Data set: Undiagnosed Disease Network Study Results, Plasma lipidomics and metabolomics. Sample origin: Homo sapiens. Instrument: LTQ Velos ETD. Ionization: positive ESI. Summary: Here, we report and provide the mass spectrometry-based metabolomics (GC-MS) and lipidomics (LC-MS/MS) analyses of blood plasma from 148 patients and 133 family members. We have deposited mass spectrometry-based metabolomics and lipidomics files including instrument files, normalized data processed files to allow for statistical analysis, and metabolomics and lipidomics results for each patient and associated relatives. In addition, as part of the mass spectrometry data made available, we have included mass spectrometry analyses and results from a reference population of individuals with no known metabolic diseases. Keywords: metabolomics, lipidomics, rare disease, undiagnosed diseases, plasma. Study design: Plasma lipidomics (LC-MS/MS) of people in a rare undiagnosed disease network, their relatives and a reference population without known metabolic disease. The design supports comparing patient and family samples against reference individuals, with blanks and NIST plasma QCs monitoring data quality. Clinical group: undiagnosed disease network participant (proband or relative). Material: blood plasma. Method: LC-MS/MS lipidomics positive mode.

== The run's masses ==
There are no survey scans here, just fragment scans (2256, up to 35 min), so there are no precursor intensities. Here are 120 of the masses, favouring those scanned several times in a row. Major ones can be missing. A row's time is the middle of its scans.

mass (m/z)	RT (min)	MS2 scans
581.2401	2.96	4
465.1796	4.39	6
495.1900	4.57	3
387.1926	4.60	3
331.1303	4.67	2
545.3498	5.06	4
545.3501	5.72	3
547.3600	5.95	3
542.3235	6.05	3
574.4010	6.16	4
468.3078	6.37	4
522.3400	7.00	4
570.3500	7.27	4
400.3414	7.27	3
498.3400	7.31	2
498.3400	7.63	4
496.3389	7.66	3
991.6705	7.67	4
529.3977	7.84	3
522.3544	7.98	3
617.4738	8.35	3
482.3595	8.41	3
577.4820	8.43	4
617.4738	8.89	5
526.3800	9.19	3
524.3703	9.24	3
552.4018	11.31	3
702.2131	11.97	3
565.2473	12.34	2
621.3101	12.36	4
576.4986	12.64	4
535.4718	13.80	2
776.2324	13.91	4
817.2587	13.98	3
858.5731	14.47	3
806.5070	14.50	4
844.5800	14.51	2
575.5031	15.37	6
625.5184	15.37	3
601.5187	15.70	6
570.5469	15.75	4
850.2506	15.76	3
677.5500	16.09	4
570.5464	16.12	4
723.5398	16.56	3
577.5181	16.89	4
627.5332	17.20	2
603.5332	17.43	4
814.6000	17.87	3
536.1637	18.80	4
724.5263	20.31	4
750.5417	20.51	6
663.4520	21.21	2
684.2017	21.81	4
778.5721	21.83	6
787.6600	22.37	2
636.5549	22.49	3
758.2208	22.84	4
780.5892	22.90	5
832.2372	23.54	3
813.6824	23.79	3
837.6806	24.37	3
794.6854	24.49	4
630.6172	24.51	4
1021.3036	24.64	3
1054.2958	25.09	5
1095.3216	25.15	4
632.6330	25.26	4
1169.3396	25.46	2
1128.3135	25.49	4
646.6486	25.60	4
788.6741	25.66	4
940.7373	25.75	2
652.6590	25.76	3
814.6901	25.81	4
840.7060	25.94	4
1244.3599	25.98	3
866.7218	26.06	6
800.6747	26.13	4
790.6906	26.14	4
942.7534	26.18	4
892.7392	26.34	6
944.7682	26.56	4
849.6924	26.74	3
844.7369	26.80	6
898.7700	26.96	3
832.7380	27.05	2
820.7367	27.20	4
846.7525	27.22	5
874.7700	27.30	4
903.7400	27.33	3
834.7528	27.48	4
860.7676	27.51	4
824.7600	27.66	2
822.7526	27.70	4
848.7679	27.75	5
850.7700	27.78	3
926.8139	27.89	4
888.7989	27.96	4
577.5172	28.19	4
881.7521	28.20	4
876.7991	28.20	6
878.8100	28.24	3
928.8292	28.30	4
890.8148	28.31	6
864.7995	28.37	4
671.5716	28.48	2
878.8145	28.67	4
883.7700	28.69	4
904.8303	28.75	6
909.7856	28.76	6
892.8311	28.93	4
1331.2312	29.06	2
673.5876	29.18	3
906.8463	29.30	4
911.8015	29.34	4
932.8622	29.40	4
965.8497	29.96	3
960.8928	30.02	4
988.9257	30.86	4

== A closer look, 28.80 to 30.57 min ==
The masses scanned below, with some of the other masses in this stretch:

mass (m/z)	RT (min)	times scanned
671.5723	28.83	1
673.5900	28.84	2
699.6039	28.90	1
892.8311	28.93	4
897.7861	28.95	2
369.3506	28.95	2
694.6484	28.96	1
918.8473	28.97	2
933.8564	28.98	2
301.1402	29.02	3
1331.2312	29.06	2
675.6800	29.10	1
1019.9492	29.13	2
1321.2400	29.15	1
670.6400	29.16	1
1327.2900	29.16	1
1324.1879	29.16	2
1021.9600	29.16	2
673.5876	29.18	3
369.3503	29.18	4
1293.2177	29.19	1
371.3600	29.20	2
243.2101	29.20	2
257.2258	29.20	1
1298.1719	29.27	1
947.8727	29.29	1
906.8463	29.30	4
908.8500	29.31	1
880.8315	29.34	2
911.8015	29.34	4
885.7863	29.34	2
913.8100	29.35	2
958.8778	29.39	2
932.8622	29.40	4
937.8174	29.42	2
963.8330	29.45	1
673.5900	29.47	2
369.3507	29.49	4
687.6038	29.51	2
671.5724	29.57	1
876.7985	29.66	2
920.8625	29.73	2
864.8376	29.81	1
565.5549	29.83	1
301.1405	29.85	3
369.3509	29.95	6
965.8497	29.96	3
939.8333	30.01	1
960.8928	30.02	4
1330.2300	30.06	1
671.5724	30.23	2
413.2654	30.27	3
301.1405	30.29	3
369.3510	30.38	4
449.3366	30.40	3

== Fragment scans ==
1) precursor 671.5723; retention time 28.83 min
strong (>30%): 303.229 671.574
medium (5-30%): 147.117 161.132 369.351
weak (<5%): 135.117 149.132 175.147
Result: C45H76O2, [M+Na]+: CE 18:2 or an isomer (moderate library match). The chain is known only by its carbons and double bonds.
Fragment ions:
- 161.132 = C12H17+
- 303.229 = C18H32NaO2+
- 369.351 = C27H45+
- 671.574 = C45H76NaO2+ precursor

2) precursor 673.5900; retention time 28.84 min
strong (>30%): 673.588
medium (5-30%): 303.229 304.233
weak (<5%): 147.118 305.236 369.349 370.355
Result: Best ion formula, uncertain: C47H77O2+. A better scan would help confirm this.

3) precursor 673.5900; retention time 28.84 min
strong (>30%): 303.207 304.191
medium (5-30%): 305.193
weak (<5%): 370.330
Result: Best ion formula, uncertain: C47H77O2+. A better scan would help confirm this.

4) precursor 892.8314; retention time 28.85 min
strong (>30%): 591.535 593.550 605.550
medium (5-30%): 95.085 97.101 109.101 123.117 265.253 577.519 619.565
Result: Lipid: TG 53:1 (C56H106O6, [M+NH4]+).
Fragment ions:
- 95.085 = C7H11+
- 97.101 = C7H13+
- 109.101 = C8H13+
- 123.117 = C9H15+
- 265.253 = C18H33O+
- 577.519 = C37H69O4+
- 591.535 = C38H71O4+
- 593.550 = C38H73O4+
- 605.550 = C39H73O4+
- 619.565 = C40H75O4+

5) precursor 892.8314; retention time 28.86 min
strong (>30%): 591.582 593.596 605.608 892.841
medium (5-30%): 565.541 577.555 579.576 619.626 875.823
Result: Best ion formula, uncertain: C56H110NO6+.

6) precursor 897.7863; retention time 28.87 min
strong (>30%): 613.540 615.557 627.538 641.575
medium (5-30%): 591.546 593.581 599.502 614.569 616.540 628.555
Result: Comes out with scan 4, and together they fit one molecule, C56H106O6, as [M+NH4]+ there and [M+Na]+ here. That would make the ion C56H106NaO6+.
Fragment ions:
- 591.546 = C40H72NaO+
- 599.502 = C37H68NaO4+
- 613.540 = C37H73O6+
- 615.557 = C37H75O6+

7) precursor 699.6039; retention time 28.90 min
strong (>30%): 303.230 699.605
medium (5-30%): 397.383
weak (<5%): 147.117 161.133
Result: Likely SE 29:1/18:2, CCCCCC=CCC=CCCCCCCCC(=O)OC1CCC2(C)C(=CCC3C2CCC2(C)C(C(C)CCC(CC)C(C)C)CCC32)C1 or a close isomer (C47H80O2, [M+Na]+). Estimated probability 0.79. Class: Steroids and steroid derivatives.
Fragment ions:
- 161.133 = C12H17+
- 303.230 = C18H32NaO2+
- 397.383 = C29H49+
- 699.605 = C47H80NaO2+ precursor

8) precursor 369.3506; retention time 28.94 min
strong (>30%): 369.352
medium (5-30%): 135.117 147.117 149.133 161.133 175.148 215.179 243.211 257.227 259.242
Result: Ion formula C27H45+; adduct and structure open. Estimated probability 1.00. Class: Steroids and steroid derivatives.
Fragment ions:
- 135.117 = C10H15+
- 147.117 = C11H15+
- 149.133 = C11H17+
- 161.133 = C12H17+
- 175.148 = C13H19+
- 215.179 = C16H23+
- 243.211 = C18H27+
- 257.227 = C19H29+
- 259.242 = C19H31+
- 369.352 = C27H45+ precursor

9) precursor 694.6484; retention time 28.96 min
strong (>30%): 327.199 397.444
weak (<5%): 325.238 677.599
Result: Appears at about the same time as scan 7, and together they fit one molecule, C47H80O2, as [M+Na]+ there and [M+NH4]+ here. So this ion is probably C47H84NO2+.

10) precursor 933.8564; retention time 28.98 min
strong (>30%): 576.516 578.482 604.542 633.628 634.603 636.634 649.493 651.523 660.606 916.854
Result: Best ion formula, uncertain: C58H113N2O6+. A better scan would help confirm this.

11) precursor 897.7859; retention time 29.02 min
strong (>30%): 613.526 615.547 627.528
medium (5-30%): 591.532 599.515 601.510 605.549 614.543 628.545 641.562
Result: Comes out with scan 4, and the two masses fit one molecule, C56H106O6, as [M+NH4]+ there and [M+Na]+ here. The ion is then C56H106NaO6+.

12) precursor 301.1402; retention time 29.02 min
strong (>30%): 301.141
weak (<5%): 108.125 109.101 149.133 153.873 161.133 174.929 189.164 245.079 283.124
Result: Best ion formula, uncertain: C16H22NaO4+. Estimated probability 0.90.
Chance of each structure for C16H22O4 [M+Na]+:
- 34% Dibutyl phthalate, CCCCOC(=O)c1ccccc1C(=O)OCCCC
- 66% something else
Fragment ions:
- 109.101 = C8H13+
- 149.133 = C11H17+
- 161.133 = C12H17+
- 189.164 = C14H21+
- 245.079 = C12H14NaO4+
- 301.141 = C16H22NaO4+ precursor

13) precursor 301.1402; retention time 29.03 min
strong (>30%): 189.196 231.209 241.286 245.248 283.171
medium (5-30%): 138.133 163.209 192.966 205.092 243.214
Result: Best ion formula, uncertain: C16H22NaO4+. A better scan would help confirm this. Some main peaks are unassigned, so the spectrum may be mixed.

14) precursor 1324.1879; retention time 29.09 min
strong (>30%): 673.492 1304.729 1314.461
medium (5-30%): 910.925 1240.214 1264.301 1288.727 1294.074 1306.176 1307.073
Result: Ion formula C90H156NaO4+; adduct and structure open. This ion alone may not settle the call.

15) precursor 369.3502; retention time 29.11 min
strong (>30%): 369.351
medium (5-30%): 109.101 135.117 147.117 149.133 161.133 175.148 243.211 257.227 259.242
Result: Ion formula C27H45+; adduct and structure open. Estimated probability 1.00. Class: Steroids and steroid derivatives.
Fragment ions:
- 109.101 = C8H13+
- 135.117 = C10H15+
- 147.117 = C11H15+
- 149.133 = C11H17+
- 161.133 = C12H17+
- 175.148 = C13H19+
- 243.211 = C18H27+
- 257.227 = C19H29+
- 259.242 = C19H31+
- 369.351 = C27H45+ precursor

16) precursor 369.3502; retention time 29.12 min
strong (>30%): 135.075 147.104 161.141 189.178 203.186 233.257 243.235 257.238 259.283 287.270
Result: Best ion formula, uncertain: C27H45+. A better scan would help confirm this. Some main peaks are unassigned, so the spectrum may be mixed.

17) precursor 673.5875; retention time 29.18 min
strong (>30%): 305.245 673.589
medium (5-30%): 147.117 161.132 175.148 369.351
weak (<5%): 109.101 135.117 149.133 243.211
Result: C45H78NaO2+; most likely C45H78O2 as [M+Na]+. No structure assigned. Estimated probability 0.97.
Fragment ions:
- 147.117 = C11H15+
- 149.133 = C11H17+
- 161.132 = C12H17+
- 175.148 = C13H19+
- 305.245 = C18H34NaO2+
- 369.351 = C27H45+
- 673.589 = C45H78NaO2+ precursor

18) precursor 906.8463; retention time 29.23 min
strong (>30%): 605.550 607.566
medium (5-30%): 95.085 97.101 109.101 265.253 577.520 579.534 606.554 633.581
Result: Lipid: TG 54:1 (C57H108O6, [M+NH4]+).
Fragment ions:
- 95.085 = C7H11+
- 97.101 = C7H13+
- 109.101 = C8H13+
- 265.253 = C18H33O+
- 577.520 = C37H69O4+
- 579.534 = C37H71O4+
- 605.550 = C39H73O4+
- 607.566 = C39H75O4+
- 633.581 = C41H77O4+

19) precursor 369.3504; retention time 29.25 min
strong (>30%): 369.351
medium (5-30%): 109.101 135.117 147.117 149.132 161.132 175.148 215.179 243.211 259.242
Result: Ion formula C27H45+; adduct and structure open. Estimated probability 1.00. Class: Steroids and steroid derivatives.
Fragment ions:
- 109.101 = C8H13+
- 135.117 = C10H15+
- 147.117 = C11H15+
- 149.132 = C11H17+
- 161.132 = C12H17+
- 175.148 = C13H19+
- 215.179 = C16H23+
- 243.211 = C18H27+
- 259.242 = C19H31+
- 369.351 = C27H45+ precursor

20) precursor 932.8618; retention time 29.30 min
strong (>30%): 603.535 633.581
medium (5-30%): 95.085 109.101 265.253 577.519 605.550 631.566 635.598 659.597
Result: Level 3: TG 56:2 | C59H110O6 | [M+NH4]+.
Fragment ions:
- 95.085 = C7H11+
- 109.101 = C8H13+
- 265.253 = C18H33O+
- 577.519 = C37H69O4+
- 603.535 = C39H71O4+
- 605.550 = C39H73O4+
- 631.566 = C41H75O4+
- 633.581 = C41H77O4+
- 635.598 = C41H79O4+
- 659.597 = C43H79O4+

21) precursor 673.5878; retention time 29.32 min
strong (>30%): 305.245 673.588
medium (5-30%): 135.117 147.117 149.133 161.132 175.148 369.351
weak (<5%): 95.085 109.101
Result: C45H78NaO2+; most likely C45H78O2 as [M+Na]+. No structure assigned. Estimated probability 0.95.
Fragment ions:
- 95.085 = C7H11+
- 109.101 = C8H13+
- 135.117 = C10H15+
- 147.117 = C11H15+
- 149.133 = C11H17+
- 161.132 = C12H17+
- 175.148 = C13H19+
- 305.245 = C18H34NaO2+
- 369.351 = C27H45+
- 673.588 = C45H78NaO2+ precursor

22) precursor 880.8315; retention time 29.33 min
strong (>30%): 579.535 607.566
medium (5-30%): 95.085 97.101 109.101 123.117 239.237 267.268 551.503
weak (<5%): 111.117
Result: Level 3: TG 52:0 | C55H106O6 | [M+NH4]+.
Fragment ions:
- 95.085 = C7H11+
- 97.101 = C7H13+
- 109.101 = C8H13+
- 111.117 = C8H15+
- 123.117 = C9H15+
- 239.237 = C16H31O+
- 267.268 = C18H35O+
- 551.503 = C35H67O4+
- 579.535 = C37H71O4+
- 607.566 = C39H75O4+

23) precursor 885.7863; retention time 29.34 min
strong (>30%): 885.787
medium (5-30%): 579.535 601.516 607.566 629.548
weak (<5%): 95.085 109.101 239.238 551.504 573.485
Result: Appears at about the same time as scan 22, and together they fit one molecule, C55H106O6, as [M+NH4]+ there and [M+Na]+ here. The ion is then C55H106NaO6+.
Fragment ions:
- 95.085 = C7H11+
- 109.101 = C8H13+
- 551.504 = C35H67O4+
- 573.485 = C35H66NaO4+
- 579.535 = C37H71O4+
- 601.516 = C37H70NaO4+
- 607.566 = C39H75O4+
- 629.548 = C39H74NaO4+
- 885.787 = C55H106NaO6+ precursor

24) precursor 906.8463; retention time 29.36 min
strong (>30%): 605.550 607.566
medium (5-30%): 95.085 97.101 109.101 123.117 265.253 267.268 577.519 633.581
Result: Level 3: TG 54:1 | C57H108O6 | [M+NH4]+.
Fragment ions:
- 95.085 = C7H11+
- 97.101 = C7H13+
- 109.101 = C8H13+
- 123.117 = C9H15+
- 265.253 = C18H33O+
- 267.268 = C18H35O+
- 577.519 = C37H69O4+
- 605.550 = C39H73O4+
- 607.566 = C39H75O4+
- 633.581 = C41H77O4+

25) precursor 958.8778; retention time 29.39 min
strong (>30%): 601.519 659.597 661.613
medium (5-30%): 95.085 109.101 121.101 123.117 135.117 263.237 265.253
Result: [M+NH4]+ of TG 58:3, C61H112O6 (rule-based lipid annotation). Only the total of carbons and double bonds is known.
Fragment ions:
- 95.085 = C7H11+
- 109.101 = C8H13+
- 121.101 = C9H13+
- 123.117 = C9H15+
- 135.117 = C10H15+
- 263.237 = C18H31O+
- 265.253 = C18H33O+
- 601.519 = C39H69O4+
- 659.597 = C43H79O4+
- 661.613 = C43H81O4+

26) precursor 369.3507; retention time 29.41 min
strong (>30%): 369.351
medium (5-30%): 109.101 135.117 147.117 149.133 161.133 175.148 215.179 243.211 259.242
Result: Ion formula C27H45+; adduct and structure open. Estimated probability 1.00. Class: Steroids and steroid derivatives.
Fragment ions:
- 109.101 = C8H13+
- 135.117 = C10H15+
- 147.117 = C11H15+
- 149.133 = C11H17+
- 161.133 = C12H17+
- 175.148 = C13H19+
- 215.179 = C16H23+
- 243.211 = C18H27+
- 259.242 = C19H31+
- 369.351 = C27H45+ precursor

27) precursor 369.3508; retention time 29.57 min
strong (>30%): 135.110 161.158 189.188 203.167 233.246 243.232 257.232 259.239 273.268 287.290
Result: Best ion formula, uncertain: C27H45+. A better scan would help confirm this. Some main peaks are unassigned, so the spectrum may be mixed.

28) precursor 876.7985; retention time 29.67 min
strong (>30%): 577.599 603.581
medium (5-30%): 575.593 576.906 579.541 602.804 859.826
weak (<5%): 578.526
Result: Ion formula C55H106NO6+; adduct and structure open. A better scan would help confirm this.

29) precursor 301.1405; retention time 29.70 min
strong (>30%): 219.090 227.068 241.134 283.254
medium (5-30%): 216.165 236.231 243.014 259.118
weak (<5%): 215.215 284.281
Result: Ion formula C16H22NaO4+; adduct and structure open. This ion alone may not settle the call.

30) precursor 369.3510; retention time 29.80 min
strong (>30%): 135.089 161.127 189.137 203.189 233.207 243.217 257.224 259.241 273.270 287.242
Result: Best ion formula, uncertain: C27H45+. A better scan would help confirm this. Some main peaks are unassigned, so the spectrum may be mixed.

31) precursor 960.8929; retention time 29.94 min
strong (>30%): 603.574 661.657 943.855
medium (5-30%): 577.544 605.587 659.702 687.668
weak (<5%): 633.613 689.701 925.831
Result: Best ion formula, uncertain: C61H118NO6+. A better scan would help confirm this.

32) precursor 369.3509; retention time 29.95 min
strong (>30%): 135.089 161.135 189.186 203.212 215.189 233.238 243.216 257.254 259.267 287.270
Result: Best ion formula, uncertain: C27H45+. A better scan would help confirm this. Some main peaks are unassigned, so the spectrum may be mixed.

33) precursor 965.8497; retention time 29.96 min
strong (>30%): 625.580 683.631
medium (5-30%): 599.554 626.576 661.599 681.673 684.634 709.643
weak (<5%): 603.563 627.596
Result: Ion formula C63H113O6+; adduct and structure open. A better scan would help confirm this.

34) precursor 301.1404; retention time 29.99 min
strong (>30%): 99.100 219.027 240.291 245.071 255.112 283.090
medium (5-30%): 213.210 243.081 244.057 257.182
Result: Best ion formula, uncertain: C16H22NaO4+. A better scan would help confirm this.

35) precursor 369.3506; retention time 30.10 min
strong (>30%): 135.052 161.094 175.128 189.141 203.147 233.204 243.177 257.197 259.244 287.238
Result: Ion formula C27H45+; adduct and structure open. A better scan would help confirm this. Some main peaks are unassigned, so the spectrum may be mixed.

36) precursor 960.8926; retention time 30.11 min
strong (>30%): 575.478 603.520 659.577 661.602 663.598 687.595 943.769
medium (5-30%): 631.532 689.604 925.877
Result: Ion formula C61H118NO6+; adduct and structure open. A better scan would help confirm this.

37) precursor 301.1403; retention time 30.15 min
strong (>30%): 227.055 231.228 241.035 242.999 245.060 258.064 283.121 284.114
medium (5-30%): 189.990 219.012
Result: Best ion formula, uncertain: C16H22NaO4+. A better scan would help confirm this.

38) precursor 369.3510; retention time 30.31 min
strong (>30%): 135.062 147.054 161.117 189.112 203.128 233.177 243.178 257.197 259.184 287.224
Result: Ion formula C27H45+; adduct and structure open. A better scan would help confirm this. Some main peaks are unassigned, so the spectrum may be mixed.

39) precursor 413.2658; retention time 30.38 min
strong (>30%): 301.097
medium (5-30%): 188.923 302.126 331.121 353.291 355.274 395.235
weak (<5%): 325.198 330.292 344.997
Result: Best ion formula, uncertain: C24H38NaO4+. A better scan would help confirm this.

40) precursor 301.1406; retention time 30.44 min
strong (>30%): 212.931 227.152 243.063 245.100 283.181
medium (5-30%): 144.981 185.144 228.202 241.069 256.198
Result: Best ion formula, uncertain: C16H22NaO4+. A better scan would help confirm this.

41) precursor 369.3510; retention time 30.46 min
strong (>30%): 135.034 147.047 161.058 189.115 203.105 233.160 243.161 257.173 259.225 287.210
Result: Ion formula C27H45+; adduct and structure open. A better scan would help confirm this. Some main peaks are unassigned, so the spectrum may be mixed.

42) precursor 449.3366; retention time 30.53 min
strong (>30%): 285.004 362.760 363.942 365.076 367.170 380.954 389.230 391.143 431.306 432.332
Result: Best ion formula, uncertain: C26H45N2O4+. A better scan would help confirm this. Some main peaks are unassigned, so the spectrum may be mixed.

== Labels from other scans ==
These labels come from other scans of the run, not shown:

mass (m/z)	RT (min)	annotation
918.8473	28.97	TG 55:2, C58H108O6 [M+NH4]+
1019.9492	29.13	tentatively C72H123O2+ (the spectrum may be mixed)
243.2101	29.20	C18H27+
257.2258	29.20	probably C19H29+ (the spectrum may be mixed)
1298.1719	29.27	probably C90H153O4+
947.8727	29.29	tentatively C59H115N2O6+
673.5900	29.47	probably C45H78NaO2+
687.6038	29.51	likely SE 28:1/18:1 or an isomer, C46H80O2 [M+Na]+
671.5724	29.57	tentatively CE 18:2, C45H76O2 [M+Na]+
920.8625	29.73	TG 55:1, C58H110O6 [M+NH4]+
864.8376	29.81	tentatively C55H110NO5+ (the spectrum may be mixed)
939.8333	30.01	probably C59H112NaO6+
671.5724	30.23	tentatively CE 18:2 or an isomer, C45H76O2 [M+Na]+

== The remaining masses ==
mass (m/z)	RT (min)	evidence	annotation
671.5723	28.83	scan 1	tentatively CE 18:2 or an isomer, C45H76O2 [M+Na]+
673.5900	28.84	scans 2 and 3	tentatively C47H77O2+
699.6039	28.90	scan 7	likely SE 29:1/18:2 or an isomer, C47H80O2 [M+Na]+
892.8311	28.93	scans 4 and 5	TG 53:1, C56H106O6 [M+NH4]+
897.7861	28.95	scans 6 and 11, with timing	probably [M+Na]+ of the molecule that gives 892.8311 (TG 53:1)
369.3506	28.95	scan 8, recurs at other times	C27H45+ (perhaps background, or a peak's tail)
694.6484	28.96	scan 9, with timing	probably [M+NH4]+ of the molecule that gives 699.6039 (likely SE 29:1/18:2 or an isomer)
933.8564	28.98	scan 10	tentatively C58H113N2O6+
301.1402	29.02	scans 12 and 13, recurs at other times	tentatively C16H22NaO4+ (perhaps background, or a peak's tail)
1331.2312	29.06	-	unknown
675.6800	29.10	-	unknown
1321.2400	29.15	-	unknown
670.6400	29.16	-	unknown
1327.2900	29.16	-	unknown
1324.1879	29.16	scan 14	probably C90H156NaO4+
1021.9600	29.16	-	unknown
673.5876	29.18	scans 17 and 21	probably C45H78O2 [M+Na]+
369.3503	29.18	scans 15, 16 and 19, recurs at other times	C27H45+ (perhaps background, or a peak's tail)
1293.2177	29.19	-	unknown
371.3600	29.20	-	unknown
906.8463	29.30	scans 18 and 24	TG 54:1, C57H108O6 [M+NH4]+
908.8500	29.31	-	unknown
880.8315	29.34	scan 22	TG 52:0, C55H106O6 [M+NH4]+
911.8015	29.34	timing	probably [M+Na]+ of the molecule that gives 906.8463 (TG 54:1)
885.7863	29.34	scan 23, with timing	probably [M+Na]+ of the molecule that gives 880.8315 (TG 52:0)
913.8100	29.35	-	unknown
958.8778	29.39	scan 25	TG 58:3, C61H112O6 [M+NH4]+
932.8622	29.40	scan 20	TG 56:2, C59H110O6 [M+NH4]+
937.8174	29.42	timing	probably [M+Na]+ of the molecule that gives 932.8622 (TG 56:2)
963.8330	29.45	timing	probably [M+Na]+ of the molecule that gives 958.8778 (TG 58:3)
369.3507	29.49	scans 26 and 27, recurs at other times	C27H45+ (perhaps background, or a peak's tail)
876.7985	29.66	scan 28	probably C55H106NO6+
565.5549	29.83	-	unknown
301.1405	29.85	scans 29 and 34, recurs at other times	probably C16H22NaO4+ (perhaps background, or a peak's tail)
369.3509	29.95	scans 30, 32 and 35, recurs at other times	tentatively C27H45+ (the spectrum may be mixed) (perhaps background, or a peak's tail)
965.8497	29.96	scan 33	probably C63H113O6+
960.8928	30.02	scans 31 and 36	tentatively C61H118NO6+
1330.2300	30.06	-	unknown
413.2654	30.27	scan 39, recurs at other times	tentatively C24H38NaO4+ (perhaps background, or a peak's tail)
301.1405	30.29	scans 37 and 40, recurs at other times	tentatively C16H22NaO4+ (perhaps background, or a peak's tail)
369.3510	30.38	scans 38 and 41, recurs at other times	probably C27H45+ (the spectrum may be mixed) (perhaps background, or a peak's tail)
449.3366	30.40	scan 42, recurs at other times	tentatively C26H45N2O4+ (the spectrum may be mixed) (perhaps background, or a peak's tail)

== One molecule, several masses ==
- At 28.90 min, 2 masses probably come from one molecule, likely SE 29:1/18:2 or an isomer (C47H80O2): 699.6039 [M+Na]+ and 694.6484 [M+NH4]+.
- At 28.93 min, 2 masses probably come from one molecule, TG 53:1 (C56H106O6): 892.8311 [M+NH4]+ and 897.7861 [M+Na]+.
- At 29.30 min, 2 masses probably come from one molecule, TG 54:1 (C57H108O6): 906.8463 [M+NH4]+ and 911.8015 [M+Na]+.
- At 29.34 min, 2 masses probably come from one molecule, TG 52:0 (C55H106O6): 880.8315 [M+NH4]+ and 885.7863 [M+Na]+.
- At 29.39 min, 2 masses probably come from one molecule, TG 58:3 (C61H112O6): 958.8778 [M+NH4]+ and 963.8330 [M+Na]+.
- At 29.40 min, 2 masses probably come from one molecule, TG 56:2 (C59H110O6): 932.8622 [M+NH4]+ and 937.8174 [M+Na]+.